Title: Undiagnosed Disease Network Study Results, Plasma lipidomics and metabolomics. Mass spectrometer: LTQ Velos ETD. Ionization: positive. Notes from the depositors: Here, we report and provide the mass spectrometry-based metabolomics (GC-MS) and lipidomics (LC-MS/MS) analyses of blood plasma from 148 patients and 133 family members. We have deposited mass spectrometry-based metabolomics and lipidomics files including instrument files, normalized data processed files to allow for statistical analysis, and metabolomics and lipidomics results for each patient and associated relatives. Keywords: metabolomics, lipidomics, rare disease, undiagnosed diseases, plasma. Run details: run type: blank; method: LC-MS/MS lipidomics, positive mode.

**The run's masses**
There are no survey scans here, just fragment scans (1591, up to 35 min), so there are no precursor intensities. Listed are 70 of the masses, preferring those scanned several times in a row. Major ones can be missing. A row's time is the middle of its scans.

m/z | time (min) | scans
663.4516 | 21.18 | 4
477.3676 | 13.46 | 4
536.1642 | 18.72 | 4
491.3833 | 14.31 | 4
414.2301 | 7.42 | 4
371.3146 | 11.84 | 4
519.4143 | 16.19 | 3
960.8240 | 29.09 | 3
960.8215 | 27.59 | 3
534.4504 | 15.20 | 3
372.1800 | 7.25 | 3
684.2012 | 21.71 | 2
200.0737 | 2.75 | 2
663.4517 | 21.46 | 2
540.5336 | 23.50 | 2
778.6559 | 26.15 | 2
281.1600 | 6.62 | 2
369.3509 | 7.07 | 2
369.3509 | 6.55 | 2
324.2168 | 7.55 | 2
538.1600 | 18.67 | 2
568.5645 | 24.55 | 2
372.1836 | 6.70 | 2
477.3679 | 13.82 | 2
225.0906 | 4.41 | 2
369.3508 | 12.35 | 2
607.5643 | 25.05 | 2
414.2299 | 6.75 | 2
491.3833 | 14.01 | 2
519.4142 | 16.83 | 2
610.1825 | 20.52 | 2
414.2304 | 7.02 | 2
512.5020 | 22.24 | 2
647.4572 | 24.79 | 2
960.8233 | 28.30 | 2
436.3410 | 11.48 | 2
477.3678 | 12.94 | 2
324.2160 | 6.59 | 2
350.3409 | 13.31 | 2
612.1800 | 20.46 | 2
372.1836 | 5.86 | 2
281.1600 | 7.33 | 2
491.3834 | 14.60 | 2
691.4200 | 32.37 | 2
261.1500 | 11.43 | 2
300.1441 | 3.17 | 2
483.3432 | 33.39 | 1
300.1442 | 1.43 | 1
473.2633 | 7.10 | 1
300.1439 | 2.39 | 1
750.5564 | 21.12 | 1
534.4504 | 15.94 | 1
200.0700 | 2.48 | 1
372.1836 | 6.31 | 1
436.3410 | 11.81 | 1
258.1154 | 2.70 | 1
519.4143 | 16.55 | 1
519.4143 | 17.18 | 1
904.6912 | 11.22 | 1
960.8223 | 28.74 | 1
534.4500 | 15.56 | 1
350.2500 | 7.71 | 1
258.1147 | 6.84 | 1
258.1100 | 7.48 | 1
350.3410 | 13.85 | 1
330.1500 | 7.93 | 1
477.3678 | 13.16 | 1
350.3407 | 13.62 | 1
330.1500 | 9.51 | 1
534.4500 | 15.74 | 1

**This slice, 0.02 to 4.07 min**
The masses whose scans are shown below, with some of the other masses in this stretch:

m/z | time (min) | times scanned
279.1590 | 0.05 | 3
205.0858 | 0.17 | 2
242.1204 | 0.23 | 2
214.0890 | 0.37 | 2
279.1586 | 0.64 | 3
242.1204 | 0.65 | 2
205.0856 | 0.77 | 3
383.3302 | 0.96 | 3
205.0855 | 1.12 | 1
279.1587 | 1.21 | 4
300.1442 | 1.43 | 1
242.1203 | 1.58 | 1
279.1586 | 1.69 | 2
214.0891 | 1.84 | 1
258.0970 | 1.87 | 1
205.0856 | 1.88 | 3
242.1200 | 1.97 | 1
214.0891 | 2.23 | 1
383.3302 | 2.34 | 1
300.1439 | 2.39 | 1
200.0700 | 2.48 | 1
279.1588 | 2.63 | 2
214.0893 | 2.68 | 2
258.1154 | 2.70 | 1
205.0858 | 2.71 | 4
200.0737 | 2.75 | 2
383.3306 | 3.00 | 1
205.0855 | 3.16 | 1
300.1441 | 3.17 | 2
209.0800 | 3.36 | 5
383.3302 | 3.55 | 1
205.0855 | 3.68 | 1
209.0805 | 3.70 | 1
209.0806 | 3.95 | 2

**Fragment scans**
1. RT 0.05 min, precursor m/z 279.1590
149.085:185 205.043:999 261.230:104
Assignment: Ion formula C16H23O4+; adduct and structure open. This scan alone may not settle the call. Much of the strong signal is not assigned to this ion.

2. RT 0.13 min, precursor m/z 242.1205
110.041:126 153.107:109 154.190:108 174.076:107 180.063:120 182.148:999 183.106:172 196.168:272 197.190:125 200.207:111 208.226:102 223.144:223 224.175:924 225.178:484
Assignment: Ion formula probably C12H20NO2S+. This scan alone may not settle the call. Much of the strong signal is not assigned to this ion.

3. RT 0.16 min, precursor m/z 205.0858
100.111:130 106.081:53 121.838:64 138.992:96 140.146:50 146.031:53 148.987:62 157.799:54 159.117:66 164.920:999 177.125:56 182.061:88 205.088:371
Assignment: Likely inorganic or metal-containing ion. This scan alone may not settle the call.

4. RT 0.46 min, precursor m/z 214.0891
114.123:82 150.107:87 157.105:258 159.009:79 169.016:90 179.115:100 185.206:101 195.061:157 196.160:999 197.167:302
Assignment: Ion formula probably C10H16NO2S+. This scan alone may not settle the call. Much of the strong signal is not assigned to this ion.

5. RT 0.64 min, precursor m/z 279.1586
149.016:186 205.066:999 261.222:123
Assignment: Ion formula probably C16H23O4+. This scan alone may not settle the call. Much of the strong signal is not assigned to this ion.

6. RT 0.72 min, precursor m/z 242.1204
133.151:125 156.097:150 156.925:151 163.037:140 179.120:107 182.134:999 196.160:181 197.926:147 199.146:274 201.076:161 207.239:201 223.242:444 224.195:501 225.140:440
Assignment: Ion formula probably C12H20NO2S+. This scan alone may not settle the call. Much of the strong signal is not assigned to this ion.

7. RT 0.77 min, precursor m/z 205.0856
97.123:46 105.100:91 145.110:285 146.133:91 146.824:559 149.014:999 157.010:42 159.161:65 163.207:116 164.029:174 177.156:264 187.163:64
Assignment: Ion formula probably C12H13O3+. This scan alone may not settle the call. Much of the strong signal is not assigned to this ion.

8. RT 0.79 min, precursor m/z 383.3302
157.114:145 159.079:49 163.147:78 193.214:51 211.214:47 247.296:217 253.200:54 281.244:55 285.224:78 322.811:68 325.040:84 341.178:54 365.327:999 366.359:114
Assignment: Ion formula probably C27H43O+.

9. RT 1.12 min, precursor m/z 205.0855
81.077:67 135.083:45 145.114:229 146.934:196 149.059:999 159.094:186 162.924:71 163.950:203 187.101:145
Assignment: Ion formula probably C12H13O3+.
Peak formulas, by exact mass:
m/z 149.059 C9H9O2+ (C3H4O lost)

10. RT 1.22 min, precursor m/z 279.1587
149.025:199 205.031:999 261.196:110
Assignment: Ion formula C16H23O4+; adduct and structure open. This scan alone may not settle the call. Much of the strong signal is not assigned to this ion.

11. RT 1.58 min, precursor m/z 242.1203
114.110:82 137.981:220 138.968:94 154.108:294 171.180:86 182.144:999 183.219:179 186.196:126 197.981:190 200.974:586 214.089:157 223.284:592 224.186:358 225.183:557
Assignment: Ion formula probably C12H20NO2S+. This scan alone may not settle the call. Much of the strong signal is not assigned to this ion.

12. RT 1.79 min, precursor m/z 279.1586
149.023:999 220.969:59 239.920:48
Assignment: C16H23O4+; most likely C16H22O4 as [M+H]+. No structure assigned. Class: Benzene and substituted derivatives.
Peak formulas, by exact mass:
m/z 149.023 C8H5O3+

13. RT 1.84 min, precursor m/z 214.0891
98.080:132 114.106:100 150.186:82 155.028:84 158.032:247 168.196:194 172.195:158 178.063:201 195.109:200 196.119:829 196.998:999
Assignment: Ion formula probably C10H16NO2S+. Much of the strong signal is not assigned to this ion.

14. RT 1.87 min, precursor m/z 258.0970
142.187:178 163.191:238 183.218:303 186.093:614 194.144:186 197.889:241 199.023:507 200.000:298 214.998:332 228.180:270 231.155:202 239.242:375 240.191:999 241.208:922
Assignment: Losses from the precursor: C3H9N to 199.023. Formula: undetermined. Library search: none.

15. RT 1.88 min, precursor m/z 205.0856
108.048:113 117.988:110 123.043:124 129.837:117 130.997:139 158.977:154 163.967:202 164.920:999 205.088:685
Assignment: Ion formula probably C12H13O3+. This scan alone may not settle the call.

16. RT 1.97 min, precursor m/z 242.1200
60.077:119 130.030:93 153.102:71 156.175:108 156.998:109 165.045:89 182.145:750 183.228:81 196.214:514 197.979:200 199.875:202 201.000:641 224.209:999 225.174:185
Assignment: Ion formula probably C12H20NO2S+. This scan alone may not settle the call. Much of the strong signal is not assigned to this ion.

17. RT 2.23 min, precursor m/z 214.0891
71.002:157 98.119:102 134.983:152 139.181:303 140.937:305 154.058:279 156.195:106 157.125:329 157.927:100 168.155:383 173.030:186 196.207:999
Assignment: Ion formula probably C10H16NO2S+. This scan alone may not settle the call. Much of the strong signal is not assigned to this ion.

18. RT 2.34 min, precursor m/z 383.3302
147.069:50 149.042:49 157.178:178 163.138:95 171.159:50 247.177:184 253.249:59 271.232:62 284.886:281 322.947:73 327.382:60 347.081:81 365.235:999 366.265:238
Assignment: Ion formula probably C27H43O+. This scan alone may not settle the call. Much of the strong signal is not assigned to this ion.

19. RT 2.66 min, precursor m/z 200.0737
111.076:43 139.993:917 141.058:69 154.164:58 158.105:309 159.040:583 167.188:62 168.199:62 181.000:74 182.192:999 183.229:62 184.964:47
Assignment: Ion formula probably C9H14NO2S+. This scan alone may not settle the call. Much of the strong signal is not assigned to this ion.

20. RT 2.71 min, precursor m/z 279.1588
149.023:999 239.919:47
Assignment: C16H23O4+; most likely C16H22O4 as [M+H]+. No structure assigned. Class: Benzene and substituted derivatives.
Peak formulas, by exact mass:
m/z 149.023 C8H5O3+

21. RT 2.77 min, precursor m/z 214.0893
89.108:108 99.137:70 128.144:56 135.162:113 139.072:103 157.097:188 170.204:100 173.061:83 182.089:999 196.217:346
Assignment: Ion formula C10H16NO2S+; adduct and structure open. This scan alone may not settle the call. Much of the strong signal is not assigned to this ion.

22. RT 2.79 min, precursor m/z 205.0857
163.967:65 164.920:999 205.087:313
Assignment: Ion formula probably C12H13O3+. This scan alone may not settle the call.

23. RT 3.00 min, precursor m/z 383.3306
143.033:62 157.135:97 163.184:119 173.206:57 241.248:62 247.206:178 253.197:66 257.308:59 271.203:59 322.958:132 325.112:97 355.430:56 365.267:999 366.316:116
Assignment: Ion formula probably C27H43O+. This scan alone may not settle the call.

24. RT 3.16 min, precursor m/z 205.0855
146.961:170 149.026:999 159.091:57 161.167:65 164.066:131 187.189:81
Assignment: Ion formula probably C12H13O3+. Much of the strong signal is not assigned to this ion.

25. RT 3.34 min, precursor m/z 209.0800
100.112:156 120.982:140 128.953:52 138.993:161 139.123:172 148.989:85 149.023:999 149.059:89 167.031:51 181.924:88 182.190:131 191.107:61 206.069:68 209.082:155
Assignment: Ion formula probably C11H13O4+.
Peak formulas, by exact mass:
m/z 209.082 C11H13O4+ precursor
m/z 149.059 C9H9O2+ (C2H4O2 lost)
m/z 149.023 C8H5O3+ (C3H8O lost)

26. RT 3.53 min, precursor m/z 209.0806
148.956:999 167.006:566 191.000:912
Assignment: Ion formula probably C11H13O4+. This scan alone may not settle the call. Much of the strong signal is not assigned to this ion.

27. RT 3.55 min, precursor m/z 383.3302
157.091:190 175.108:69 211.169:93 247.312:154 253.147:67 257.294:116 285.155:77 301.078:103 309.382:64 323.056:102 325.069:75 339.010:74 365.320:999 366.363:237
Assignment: Ion formula probably C27H43O+. Class: Steroids and steroid derivatives.
Peak formulas, by exact mass:
m/z 365.320 C27H41+ (H2O lost)

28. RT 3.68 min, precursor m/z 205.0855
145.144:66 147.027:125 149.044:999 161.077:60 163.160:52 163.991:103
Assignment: Ion formula probably C12H13O3+. This scan alone may not settle the call. Much of the strong signal is not assigned to this ion.

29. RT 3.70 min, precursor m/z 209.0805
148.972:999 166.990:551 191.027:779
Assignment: Reads as calcium adduct ion (CaC5H17N2O4+). This scan alone may not settle the call.

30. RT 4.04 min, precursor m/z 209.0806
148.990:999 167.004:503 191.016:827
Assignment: Ion formula probably C11H13O4+. This scan alone may not settle the call. Much of the strong signal is not assigned to this ion.

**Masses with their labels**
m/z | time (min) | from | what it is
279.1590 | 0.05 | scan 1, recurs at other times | probably C16H23O4+ (the spectrum may be mixed) (perhaps background, or a peak's tail)
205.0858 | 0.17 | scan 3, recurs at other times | probably an inorganic or metal-containing ion (perhaps background, or a peak's tail)
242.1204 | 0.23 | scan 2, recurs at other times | tentatively C12H20NO2S+ (the spectrum may be mixed) (perhaps background, or a peak's tail)
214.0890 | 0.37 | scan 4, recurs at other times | tentatively C10H16NO2S+ (the spectrum may be mixed) (perhaps background, or a peak's tail)
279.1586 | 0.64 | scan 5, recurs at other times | tentatively C16H23O4+ (the spectrum may be mixed) (perhaps background, or a peak's tail)
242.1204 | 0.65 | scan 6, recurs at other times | tentatively C12H20NO2S+ (the spectrum may be mixed) (perhaps background, or a peak's tail)
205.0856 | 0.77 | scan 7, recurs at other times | tentatively C12H13O3+ (the spectrum may be mixed) (perhaps background, or a peak's tail)
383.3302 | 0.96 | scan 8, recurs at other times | tentatively C27H43O+ (perhaps background, or a peak's tail)
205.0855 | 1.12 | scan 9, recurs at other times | tentatively C12H13O3+ (perhaps background, or a peak's tail)
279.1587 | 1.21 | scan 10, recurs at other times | probably C16H23O4+ (the spectrum may be mixed) (perhaps background, or a peak's tail)
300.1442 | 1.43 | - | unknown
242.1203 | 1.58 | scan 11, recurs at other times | tentatively C12H20NO2S+ (the spectrum may be mixed) (perhaps background, or a peak's tail)
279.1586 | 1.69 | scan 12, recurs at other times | probably C16H22O4 [M+H]+ (perhaps background, or a peak's tail)
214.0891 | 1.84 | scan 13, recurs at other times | tentatively C10H16NO2S+ (the spectrum may be mixed) (perhaps background, or a peak's tail)
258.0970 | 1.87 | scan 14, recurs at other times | unknown (perhaps background, or a peak's tail)
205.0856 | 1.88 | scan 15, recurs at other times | tentatively C12H13O3+ (perhaps background, or a peak's tail)
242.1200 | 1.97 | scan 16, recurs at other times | tentatively C12H20NO2S+ (the spectrum may be mixed) (perhaps background, or a peak's tail)
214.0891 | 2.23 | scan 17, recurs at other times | tentatively C10H16NO2S+ (the spectrum may be mixed) (perhaps background, or a peak's tail)
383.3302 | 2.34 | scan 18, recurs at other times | tentatively C27H43O+ (the spectrum may be mixed) (perhaps background, or a peak's tail)
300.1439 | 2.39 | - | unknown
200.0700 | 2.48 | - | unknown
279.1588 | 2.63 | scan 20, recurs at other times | probably C16H22O4 [M+H]+ (perhaps background, or a peak's tail)
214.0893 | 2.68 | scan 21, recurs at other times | probably C10H16NO2S+ (the spectrum may be mixed) (perhaps background, or a peak's tail)
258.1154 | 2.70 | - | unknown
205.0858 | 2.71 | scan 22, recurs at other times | tentatively C12H13O3+ (perhaps background, or a peak's tail)
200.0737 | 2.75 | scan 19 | tentatively C9H14NO2S+ (the spectrum may be mixed)
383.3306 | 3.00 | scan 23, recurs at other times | tentatively C27H43O+ (perhaps background, or a peak's tail)
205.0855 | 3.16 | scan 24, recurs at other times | tentatively C12H13O3+ (the spectrum may be mixed) (perhaps background, or a peak's tail)
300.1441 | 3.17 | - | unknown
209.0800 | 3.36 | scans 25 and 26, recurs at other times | tentatively C11H13O4+ (perhaps background, or a peak's tail)
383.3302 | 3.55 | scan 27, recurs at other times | tentatively C27H43O+ (perhaps background, or a peak's tail)
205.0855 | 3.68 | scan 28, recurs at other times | tentatively C12H13O3+ (the spectrum may be mixed) (perhaps background, or a peak's tail)
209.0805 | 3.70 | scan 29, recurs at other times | probably a calcium adduct ion (perhaps background, or a peak's tail)
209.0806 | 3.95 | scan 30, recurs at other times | tentatively C11H13O4+ (the spectrum may be mixed) (perhaps background, or a peak's tail)